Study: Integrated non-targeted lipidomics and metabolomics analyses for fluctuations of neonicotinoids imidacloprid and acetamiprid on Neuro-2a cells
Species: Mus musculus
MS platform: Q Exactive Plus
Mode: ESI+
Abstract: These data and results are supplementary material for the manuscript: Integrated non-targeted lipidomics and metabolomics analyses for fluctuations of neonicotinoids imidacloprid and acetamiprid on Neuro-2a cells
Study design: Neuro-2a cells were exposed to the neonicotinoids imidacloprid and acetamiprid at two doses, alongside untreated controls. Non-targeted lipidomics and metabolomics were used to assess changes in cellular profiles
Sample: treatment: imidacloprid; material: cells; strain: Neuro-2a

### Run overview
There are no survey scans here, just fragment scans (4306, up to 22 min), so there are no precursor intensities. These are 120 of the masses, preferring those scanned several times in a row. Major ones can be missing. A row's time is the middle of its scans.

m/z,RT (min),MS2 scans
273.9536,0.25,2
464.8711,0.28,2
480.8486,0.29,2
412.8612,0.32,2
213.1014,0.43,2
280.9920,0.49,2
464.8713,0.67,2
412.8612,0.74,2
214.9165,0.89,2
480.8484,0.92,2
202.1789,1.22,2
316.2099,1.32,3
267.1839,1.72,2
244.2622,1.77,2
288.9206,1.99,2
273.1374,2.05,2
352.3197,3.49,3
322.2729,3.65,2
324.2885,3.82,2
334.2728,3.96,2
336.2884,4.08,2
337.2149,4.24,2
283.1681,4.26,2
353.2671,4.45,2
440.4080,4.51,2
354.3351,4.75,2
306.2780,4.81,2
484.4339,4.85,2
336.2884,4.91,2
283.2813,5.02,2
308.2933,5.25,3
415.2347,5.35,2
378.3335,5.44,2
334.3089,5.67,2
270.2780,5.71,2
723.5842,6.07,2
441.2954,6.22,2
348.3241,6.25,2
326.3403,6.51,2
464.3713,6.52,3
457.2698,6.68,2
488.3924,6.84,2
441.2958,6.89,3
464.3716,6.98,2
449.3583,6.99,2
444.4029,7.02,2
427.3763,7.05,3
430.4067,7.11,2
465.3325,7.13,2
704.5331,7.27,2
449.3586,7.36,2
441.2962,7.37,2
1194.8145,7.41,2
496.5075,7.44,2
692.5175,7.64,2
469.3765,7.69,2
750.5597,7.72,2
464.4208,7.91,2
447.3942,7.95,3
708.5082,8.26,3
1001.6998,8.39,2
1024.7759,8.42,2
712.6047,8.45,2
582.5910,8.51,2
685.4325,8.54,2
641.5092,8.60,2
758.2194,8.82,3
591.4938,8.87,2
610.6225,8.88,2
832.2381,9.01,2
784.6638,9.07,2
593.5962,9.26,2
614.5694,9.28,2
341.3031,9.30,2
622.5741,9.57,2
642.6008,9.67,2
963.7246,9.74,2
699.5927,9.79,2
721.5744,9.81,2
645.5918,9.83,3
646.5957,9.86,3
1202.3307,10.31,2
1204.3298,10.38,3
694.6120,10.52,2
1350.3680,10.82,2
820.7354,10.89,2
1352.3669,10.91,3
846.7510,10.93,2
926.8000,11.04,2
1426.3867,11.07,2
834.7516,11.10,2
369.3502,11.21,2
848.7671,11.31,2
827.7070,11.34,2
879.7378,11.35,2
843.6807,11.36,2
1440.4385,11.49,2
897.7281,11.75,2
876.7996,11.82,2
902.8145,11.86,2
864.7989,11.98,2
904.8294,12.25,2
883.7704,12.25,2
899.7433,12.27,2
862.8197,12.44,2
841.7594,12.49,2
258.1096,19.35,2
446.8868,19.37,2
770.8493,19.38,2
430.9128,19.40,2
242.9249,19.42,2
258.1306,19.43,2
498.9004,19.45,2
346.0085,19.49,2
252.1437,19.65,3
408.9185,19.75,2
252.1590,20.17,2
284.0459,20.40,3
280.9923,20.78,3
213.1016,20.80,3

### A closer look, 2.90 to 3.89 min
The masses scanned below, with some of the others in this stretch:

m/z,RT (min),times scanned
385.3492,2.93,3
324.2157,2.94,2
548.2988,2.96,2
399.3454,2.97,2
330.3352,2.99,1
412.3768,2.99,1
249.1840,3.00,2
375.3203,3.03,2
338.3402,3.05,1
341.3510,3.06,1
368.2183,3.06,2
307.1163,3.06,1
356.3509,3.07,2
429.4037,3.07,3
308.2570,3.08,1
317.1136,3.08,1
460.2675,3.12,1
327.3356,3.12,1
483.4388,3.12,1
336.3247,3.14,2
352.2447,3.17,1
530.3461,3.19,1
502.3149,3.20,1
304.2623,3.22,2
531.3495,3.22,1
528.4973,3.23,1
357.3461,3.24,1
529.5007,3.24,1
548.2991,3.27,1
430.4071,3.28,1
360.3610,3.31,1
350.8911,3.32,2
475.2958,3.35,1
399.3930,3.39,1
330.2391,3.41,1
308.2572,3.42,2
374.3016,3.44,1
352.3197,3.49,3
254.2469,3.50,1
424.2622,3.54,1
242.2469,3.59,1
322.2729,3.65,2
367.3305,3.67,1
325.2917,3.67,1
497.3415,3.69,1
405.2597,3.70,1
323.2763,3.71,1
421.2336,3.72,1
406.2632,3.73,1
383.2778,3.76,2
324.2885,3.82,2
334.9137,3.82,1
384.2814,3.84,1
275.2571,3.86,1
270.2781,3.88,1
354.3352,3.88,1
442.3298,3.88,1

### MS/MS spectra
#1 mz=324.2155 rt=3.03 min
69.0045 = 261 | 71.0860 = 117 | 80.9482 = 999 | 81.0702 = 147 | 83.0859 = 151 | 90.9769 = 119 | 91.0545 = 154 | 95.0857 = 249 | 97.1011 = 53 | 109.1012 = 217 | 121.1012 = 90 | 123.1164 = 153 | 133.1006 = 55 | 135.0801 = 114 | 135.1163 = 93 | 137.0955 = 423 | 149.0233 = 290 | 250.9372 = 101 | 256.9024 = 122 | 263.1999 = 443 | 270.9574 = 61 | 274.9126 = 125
Ion formula probably C18H30NO4+.
Annotated peaks: 71.0860: C5H11+; 81.0702: C6H9+; 83.0859: C6H11+; 91.0545: C7H7+; 95.0857: C7H11+; 97.1011: C7H13+; 109.1012: C8H13+; 133.1006: C10H13+; 135.0801: C9H11O+; 135.1163: C10H15+; 137.0955: C9H13O+; 149.0233: C8H5O3+; 263.1999: C17H27O2+ (loss of CH3NO2)

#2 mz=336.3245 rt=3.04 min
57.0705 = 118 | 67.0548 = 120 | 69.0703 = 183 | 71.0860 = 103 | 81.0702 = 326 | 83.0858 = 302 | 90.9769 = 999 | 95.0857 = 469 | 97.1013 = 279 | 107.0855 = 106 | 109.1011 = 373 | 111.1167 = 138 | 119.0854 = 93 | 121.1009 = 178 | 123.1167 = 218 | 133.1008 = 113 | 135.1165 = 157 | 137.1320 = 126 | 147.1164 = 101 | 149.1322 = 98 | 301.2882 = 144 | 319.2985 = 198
Ion formula probably C22H42NO+.
Annotated peaks: 57.0705: C4H9+; 67.0548: C5H7+; 69.0703: C5H9+; 71.0860: C5H11+; 81.0702: C6H9+; 83.0858: C6H11+; 95.0857: C7H11+; 97.1013: C7H13+; 107.0855: C8H11+; 109.1011: C8H13+; 111.1167: C8H15+; 119.0854: C9H11+; 133.1008: C10H13+; 135.1165: C10H15+; 137.1320: C10H17+; 147.1164: C11H15+; 149.1322: C11H17+; 301.2882: C22H37+ (loss of H2O + NH3); 319.2985: C22H39O+ (loss of NH3)

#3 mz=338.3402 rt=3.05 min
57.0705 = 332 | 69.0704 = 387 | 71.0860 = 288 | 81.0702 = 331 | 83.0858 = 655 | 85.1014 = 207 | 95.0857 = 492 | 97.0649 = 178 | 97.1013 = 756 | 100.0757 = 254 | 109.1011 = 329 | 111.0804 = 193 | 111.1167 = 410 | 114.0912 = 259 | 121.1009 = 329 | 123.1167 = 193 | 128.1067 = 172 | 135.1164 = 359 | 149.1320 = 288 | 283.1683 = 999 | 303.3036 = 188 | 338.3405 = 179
Ion formula C22H44NO+; adduct and structure open.
Annotated peaks: 57.0705: C4H9+; 69.0704: C5H9+; 71.0860: C5H11+; 81.0702: C6H9+; 83.0858: C6H11+; 85.1014: C6H13+; 95.0857: C7H11+; 97.0649: C6H9O+; 97.1013: C7H13+; 100.0757: C5H10NO+; 109.1011: C8H13+; 111.0804: C7H11O+; 111.1167: C8H15+; 114.0912: C6H12NO+; 128.1067: C7H14NO+; 135.1164: C10H15+; 149.1320: C11H17+; 303.3036: C22H39+ (loss of H2O + NH3); 338.3405: C22H44NO+ precursor

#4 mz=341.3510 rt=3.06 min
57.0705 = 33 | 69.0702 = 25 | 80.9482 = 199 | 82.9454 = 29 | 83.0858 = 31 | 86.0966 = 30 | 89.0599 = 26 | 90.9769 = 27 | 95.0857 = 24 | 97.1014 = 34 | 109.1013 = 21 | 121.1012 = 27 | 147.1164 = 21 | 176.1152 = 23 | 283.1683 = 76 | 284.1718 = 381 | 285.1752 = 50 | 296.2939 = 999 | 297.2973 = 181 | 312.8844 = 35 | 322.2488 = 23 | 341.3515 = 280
Tentatively N-[3-(dimethylamino)propyl]hexadecanamide, CCCCCCCCCCCCCCCC(=O)NCCCN(C)C or a related isomer (C21H44N2O, [M+H]+).
Annotated peaks: 296.2939: C19H38NO+ (loss of C2H7N); 341.3515: C21H45N2O+ precursor

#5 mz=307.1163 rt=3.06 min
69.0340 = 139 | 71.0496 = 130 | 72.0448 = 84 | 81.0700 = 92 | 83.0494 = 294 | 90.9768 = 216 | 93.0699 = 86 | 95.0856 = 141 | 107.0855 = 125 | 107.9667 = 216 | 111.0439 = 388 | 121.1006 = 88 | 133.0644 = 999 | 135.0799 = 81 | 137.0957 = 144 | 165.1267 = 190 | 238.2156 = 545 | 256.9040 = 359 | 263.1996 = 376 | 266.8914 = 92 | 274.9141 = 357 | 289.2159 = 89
Ion formula probably C16H19O6+.
Annotated peaks: 69.0340: C4H5O+; 71.0496: C4H7O+; 81.0700: C6H9+; 83.0494: C5H7O+; 93.0699: C7H9+; 95.0856: C7H11+; 107.0855: C8H11+; 111.0439: C6H7O2+; 133.0644: C9H9O+; 135.0799: C9H11O+; 137.0957: C9H13O+

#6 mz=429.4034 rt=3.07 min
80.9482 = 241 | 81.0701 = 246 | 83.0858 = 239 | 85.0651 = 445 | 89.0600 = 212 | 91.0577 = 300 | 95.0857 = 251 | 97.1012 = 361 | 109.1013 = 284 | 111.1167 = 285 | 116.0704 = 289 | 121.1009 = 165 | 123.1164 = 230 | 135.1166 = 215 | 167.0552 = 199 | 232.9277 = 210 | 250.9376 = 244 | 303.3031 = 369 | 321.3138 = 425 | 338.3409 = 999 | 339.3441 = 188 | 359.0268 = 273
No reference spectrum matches. Tentative formulas, best first: C25H53N2O3+ 0.38. Neutral losses: C3H9NO2 to 338.3409. Low-mass fragments fit 135.1166 C10H15+, 116.0704 C5H10NO2+, 111.1167 C8H15+, 109.1013 C8H13+, 97.1012 C7H13+, 95.0857 C7H11+, 89.0600 C4H9O2+, 85.0651 C5H9O+, 83.0858 C6H11+, 81.0701 C6H9+. Possible markers: 89.0600 (polyethylene glycol unit).

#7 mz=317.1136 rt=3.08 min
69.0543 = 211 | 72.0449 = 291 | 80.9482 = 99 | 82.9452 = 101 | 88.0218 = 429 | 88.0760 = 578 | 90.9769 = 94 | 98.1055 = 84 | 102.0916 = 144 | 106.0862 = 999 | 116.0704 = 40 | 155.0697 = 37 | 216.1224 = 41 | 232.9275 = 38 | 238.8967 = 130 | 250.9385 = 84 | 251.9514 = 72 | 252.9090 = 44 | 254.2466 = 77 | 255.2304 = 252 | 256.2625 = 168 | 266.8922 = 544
Ion formula probably C13H21N2O5S+. This spectrum alone may not be enough to confirm it.
Annotated peaks: 72.0449: C3H6NO+; 88.0218: C3H6NS+; 88.0760: C4H10NO+; 102.0916: C5H12NO+; 106.0862: C4H12NO2+; 116.0704: C5H10NO2+; 216.1224: C10H18NO4+

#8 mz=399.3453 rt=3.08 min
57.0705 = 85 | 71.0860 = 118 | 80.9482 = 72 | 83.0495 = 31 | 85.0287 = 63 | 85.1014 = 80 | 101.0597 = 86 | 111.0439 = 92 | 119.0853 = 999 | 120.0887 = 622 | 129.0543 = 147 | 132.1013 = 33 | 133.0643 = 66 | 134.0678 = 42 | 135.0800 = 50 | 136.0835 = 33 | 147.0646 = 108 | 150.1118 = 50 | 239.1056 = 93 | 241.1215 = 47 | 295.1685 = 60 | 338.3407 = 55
Ion formula probably C24H47O4+. Likely class: Fatty Acyls.
Annotated peaks: 57.0705: C4H9+; 71.0860: C5H11+; 85.0287: C4H5O2+; 85.1014: C6H13+; 101.0597: C5H9O2+; 111.0439: C6H7O2+; 119.0853: C9H11+; 129.0543: C6H9O3+; 133.0643: C9H9O+; 135.0800: C9H11O+; 147.0646: C6H11O4+

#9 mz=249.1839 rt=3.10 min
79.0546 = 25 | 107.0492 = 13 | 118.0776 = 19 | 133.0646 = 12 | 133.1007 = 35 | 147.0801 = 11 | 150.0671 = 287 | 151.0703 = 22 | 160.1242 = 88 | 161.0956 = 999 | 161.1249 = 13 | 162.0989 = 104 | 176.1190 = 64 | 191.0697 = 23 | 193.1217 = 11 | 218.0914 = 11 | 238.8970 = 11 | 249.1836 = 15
C16H25O2+; most likely C16H24O2 as [M+H]+. No structure assigned.
Annotated peaks: 150.0671: C9H10O2+•; 161.0956: C11H13O+ (loss of C5H12O); 249.1836: C16H25O2+ precursor

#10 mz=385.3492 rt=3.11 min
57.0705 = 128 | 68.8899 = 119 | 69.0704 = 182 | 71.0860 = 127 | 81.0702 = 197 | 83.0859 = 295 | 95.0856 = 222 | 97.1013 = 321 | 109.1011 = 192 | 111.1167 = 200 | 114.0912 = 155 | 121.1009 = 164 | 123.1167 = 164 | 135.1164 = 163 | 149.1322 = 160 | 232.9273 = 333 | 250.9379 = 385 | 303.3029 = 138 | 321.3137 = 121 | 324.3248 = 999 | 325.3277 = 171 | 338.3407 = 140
Ion formula C23H46NO3+; adduct and structure open. The selected precursor is its M+1 isotope peak.

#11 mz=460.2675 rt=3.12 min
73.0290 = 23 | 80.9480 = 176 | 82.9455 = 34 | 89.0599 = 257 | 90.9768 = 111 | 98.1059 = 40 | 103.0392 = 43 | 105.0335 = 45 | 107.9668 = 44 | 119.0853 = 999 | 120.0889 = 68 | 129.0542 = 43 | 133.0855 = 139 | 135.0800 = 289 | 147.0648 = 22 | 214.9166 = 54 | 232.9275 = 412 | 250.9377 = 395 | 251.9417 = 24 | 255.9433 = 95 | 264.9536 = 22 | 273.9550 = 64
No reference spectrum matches. No formula scored well. Low-mass fragments fit 119.0853 C9H11+, 89.0599 C4H9O2+. Possible markers: 89.0599 (polyethylene glycol unit).

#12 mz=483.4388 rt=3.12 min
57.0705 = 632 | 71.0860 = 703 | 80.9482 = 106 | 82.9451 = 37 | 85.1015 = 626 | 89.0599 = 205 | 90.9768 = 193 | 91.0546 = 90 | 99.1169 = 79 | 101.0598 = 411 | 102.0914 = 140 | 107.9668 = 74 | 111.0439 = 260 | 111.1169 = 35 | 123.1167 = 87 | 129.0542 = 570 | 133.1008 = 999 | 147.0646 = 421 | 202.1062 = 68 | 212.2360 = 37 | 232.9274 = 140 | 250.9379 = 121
Ion formula probably C30H59O4+.
Annotated peaks: 57.0705: C4H9+; 71.0860: C5H11+; 85.1015: C6H13+; 91.0546: C7H7+; 99.1169: C7H15+; 101.0598: C5H9O2+; 111.0439: C6H7O2+; 129.0542: C6H9O3+; 133.1008: C10H13+; 147.0646: C6H11O4+

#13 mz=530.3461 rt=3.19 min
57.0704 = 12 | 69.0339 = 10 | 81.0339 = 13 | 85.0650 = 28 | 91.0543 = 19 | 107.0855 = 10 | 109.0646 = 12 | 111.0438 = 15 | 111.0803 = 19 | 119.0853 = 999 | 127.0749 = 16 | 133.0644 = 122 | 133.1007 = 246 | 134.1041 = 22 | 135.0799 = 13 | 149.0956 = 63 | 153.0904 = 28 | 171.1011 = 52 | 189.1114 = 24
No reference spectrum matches. Tentative formulas, best first: C31H48NO6+ 0.86. Assuming C31H48NO6+: fragment formulas: 171.1011 C9H15O3+, 149.0956 C10H13O+, 133.1007 C10H13+, 133.0644 C9H9O+, 119.0853 C9H11+.

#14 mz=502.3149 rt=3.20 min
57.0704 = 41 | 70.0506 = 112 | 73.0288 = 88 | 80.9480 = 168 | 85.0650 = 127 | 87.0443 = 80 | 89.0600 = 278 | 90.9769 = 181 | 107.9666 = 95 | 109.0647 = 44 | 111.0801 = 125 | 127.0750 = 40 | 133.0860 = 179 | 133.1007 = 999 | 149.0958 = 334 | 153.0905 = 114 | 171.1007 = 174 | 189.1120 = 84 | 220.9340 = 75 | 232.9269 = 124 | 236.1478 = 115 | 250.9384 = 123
[M+NH4]+ of C29H40O6, probably CCCc1ccc(C2OC(C(O)CO)C3OC(c4ccc(CCC)cc4)OC(CCC)C3O2)cc1.
Candidates for C29H40O6 [M+NH4]+, with the chance of each: 0.84 CCCc1ccc(C2OC(C(O)CO)C3OC(c4ccc(CCC)cc4)OC(CCC)C3O2)cc1; 0.16 something else
Annotated peaks: 57.0704: C4H9+; 73.0288: C3H5O2+; 85.0650: C5H9O+; 87.0443: C4H7O2+; 109.0647: C7H9O+; 111.0801: C7H11O+; 127.0750: C7H11O2+; 133.1007: C10H13+; 149.0958: C10H13O+; 153.0905: C9H13O2+; 171.1007: C9H15O3+; 189.1120: C9H17O4+; 236.1478: C10H22NO5+

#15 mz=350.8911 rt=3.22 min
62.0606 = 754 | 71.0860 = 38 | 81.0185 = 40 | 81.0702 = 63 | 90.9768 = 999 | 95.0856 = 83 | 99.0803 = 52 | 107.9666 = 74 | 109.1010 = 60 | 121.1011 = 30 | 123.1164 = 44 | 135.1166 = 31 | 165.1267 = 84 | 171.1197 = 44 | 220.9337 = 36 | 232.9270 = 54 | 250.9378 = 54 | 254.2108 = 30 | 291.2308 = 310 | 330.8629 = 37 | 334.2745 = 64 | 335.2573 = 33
Likely inorganic or metal-containing ion. This scan alone may not settle the call.

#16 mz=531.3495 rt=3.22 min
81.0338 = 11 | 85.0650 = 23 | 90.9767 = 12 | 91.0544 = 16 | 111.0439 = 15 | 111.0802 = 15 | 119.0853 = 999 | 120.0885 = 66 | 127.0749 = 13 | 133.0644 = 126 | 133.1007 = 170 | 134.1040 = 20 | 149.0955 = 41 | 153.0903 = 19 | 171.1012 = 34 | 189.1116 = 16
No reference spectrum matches. No formula scored well. Low-mass fragments fit 133.1007 C10H13+, 119.0853 C9H11+.

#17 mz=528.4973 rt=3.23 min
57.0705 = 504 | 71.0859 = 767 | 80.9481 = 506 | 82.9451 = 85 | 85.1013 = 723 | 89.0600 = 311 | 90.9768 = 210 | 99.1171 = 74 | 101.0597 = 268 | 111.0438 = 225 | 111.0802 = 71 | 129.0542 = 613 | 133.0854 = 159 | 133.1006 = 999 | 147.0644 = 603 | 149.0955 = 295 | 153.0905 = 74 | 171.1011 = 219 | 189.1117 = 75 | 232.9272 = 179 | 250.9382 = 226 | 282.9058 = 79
Ion formula probably C32H66NO4+. This ion alone may not settle the call.
Annotated peaks: 57.0705: C4H9+; 71.0859: C5H11+; 85.1013: C6H13+; 99.1171: C7H15+; 101.0597: C5H9O2+; 111.0438: C6H7O2+; 111.0802: C7H11O+; 129.0542: C6H9O3+; 133.1006: C10H13+; 147.0644: C6H11O4+; 149.0955: C10H13O+; 153.0905: C9H13O2+; 171.1011: C9H15O3+; 189.1117: C9H17O4+

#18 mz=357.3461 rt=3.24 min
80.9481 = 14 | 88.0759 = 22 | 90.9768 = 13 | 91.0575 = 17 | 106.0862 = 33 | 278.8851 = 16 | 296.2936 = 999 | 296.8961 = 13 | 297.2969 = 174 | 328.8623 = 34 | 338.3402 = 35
Ion formula probably C21H45N2O2+.
Candidates for C21H44N2O2 [M+H]+, with the chance of each: 0.43 3-(hexadecanoylamino)-N,N-dimethylpropan-1-amine oxide, CCCCCCCCCCCCCCCC(=O)NCCC[N+](C)(C)[O-]; 0.57 something else
Annotated peaks: 296.2936: C19H38NO+ (loss of C2H7NO)

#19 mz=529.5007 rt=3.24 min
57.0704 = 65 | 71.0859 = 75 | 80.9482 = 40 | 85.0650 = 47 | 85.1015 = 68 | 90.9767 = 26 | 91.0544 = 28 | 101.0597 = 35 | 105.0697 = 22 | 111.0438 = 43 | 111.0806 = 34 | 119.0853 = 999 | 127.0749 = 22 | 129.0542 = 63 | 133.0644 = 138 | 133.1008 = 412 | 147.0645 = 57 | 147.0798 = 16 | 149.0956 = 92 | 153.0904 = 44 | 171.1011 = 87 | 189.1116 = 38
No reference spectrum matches. No formula scored well. Low-mass fragments fit 133.1008 C10H13+, 119.0853 C9H11+, 85.1015 C6H13+, 71.0859 C5H11+, 57.0704 C4H9+.

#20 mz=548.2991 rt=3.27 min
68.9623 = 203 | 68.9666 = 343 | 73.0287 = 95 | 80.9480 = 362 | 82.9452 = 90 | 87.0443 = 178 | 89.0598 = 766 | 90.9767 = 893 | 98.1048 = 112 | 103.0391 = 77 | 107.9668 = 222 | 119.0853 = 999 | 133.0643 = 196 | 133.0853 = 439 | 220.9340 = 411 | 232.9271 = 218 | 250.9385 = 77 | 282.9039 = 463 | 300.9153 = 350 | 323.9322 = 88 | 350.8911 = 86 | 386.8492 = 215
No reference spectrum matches. No formula scored well. Low-mass fragments fit 119.0853 C9H11+, 103.0391 C4H7O3+, 89.0598 C4H9O2+, 87.0443 C4H7O2+, 73.0287 C3H5O2+. Possible markers: 89.0598 (polyethylene glycol unit).

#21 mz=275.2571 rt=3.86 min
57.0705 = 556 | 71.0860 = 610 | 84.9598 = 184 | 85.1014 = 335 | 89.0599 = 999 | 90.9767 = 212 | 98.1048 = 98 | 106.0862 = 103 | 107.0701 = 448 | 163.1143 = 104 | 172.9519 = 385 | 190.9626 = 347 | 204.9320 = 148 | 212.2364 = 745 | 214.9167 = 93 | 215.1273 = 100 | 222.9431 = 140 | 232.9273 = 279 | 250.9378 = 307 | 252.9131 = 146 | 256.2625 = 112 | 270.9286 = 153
Tentatively 2-(2-dodecoxyethoxy)ethanol, CCCCCCCCCCCCOCCOCCO or a related isomer (C16H34O3, [M+H]+).

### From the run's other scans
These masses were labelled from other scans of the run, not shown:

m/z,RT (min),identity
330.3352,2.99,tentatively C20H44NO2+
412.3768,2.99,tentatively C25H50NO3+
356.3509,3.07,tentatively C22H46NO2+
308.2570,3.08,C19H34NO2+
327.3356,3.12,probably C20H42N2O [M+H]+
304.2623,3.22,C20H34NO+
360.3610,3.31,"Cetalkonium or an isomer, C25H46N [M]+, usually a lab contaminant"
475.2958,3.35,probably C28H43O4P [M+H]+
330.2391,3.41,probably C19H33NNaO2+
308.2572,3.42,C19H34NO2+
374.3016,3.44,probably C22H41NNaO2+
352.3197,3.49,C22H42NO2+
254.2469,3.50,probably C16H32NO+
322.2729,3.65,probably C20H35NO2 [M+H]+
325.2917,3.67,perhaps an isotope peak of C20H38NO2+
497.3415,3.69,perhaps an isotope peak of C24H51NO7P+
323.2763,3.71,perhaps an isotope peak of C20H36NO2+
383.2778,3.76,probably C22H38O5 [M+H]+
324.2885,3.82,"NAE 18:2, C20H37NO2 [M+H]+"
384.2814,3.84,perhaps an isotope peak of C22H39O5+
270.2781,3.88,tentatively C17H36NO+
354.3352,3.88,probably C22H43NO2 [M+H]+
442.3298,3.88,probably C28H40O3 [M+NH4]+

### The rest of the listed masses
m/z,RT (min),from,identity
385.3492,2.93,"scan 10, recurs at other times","perhaps an isotope peak of C23H46NO3+ (perhaps background, or a peak's tail)"
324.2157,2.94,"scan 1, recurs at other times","tentatively C18H30NO4+ (perhaps background, or a peak's tail)"
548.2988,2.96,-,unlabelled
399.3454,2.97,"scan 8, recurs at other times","tentatively C24H47O4+ (perhaps background, or a peak's tail)"
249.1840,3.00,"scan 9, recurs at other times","probably C16H24O2 [M+H]+ (perhaps background, or a peak's tail)"
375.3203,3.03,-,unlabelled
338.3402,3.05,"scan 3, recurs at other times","C22H44NO+ (perhaps background, or a peak's tail)"
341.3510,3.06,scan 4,"tentatively N-[3-(dimethylamino)propyl]hexadecanamide or an isomer, C21H44N2O [M+H]+, usually a lab contaminant"
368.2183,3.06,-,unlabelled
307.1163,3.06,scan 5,tentatively C16H19O6+
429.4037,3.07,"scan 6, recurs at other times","unlabelled (perhaps background, or a peak's tail)"
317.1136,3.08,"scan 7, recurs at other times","tentatively C13H21N2O5S+ (perhaps background, or a peak's tail)"
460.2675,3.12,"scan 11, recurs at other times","unlabelled (perhaps background, or a peak's tail)"
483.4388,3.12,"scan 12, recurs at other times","tentatively C30H59O4+ (perhaps background, or a peak's tail)"
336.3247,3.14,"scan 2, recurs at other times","tentatively C22H42NO+ (perhaps background, or a peak's tail)"
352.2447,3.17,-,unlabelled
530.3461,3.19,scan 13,unlabelled
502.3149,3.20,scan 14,"likely CCCc1ccc(C2OC(C(O)CO)C3OC(c4ccc(CCC)cc4)OC(CCC)C3O2)cc1, C29H40O6 [M+NH4]+"
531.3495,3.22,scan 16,unlabelled
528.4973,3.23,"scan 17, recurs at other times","tentatively C32H66NO4+ (perhaps background, or a peak's tail)"
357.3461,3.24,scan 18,tentatively C21H45N2O2+
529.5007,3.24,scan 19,unlabelled
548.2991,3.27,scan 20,unlabelled
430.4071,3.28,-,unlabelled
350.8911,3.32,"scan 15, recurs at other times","probably an inorganic or metal-containing ion (perhaps background, or a peak's tail)"
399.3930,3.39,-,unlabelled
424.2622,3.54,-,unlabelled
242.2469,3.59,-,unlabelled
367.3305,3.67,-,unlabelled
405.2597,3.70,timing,probably [M+Na]+ of the molecule that gives 383.2778 (C22H38O5)
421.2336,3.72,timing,probably [M+K]+ of the molecule that gives 383.2778 (C22H38O5)
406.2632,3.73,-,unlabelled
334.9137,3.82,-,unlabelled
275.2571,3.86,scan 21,"tentatively 2-(2-dodecoxyethoxy)ethanol or an isomer, C16H34O3 [M+H]+, usually a lab contaminant"

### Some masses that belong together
- At 3.76 min, 3 masses probably come from one molecule, C22H38O5: 383.2778 [M+H]+, 405.2597 [M+Na]+ and 421.2336 [M+K]+.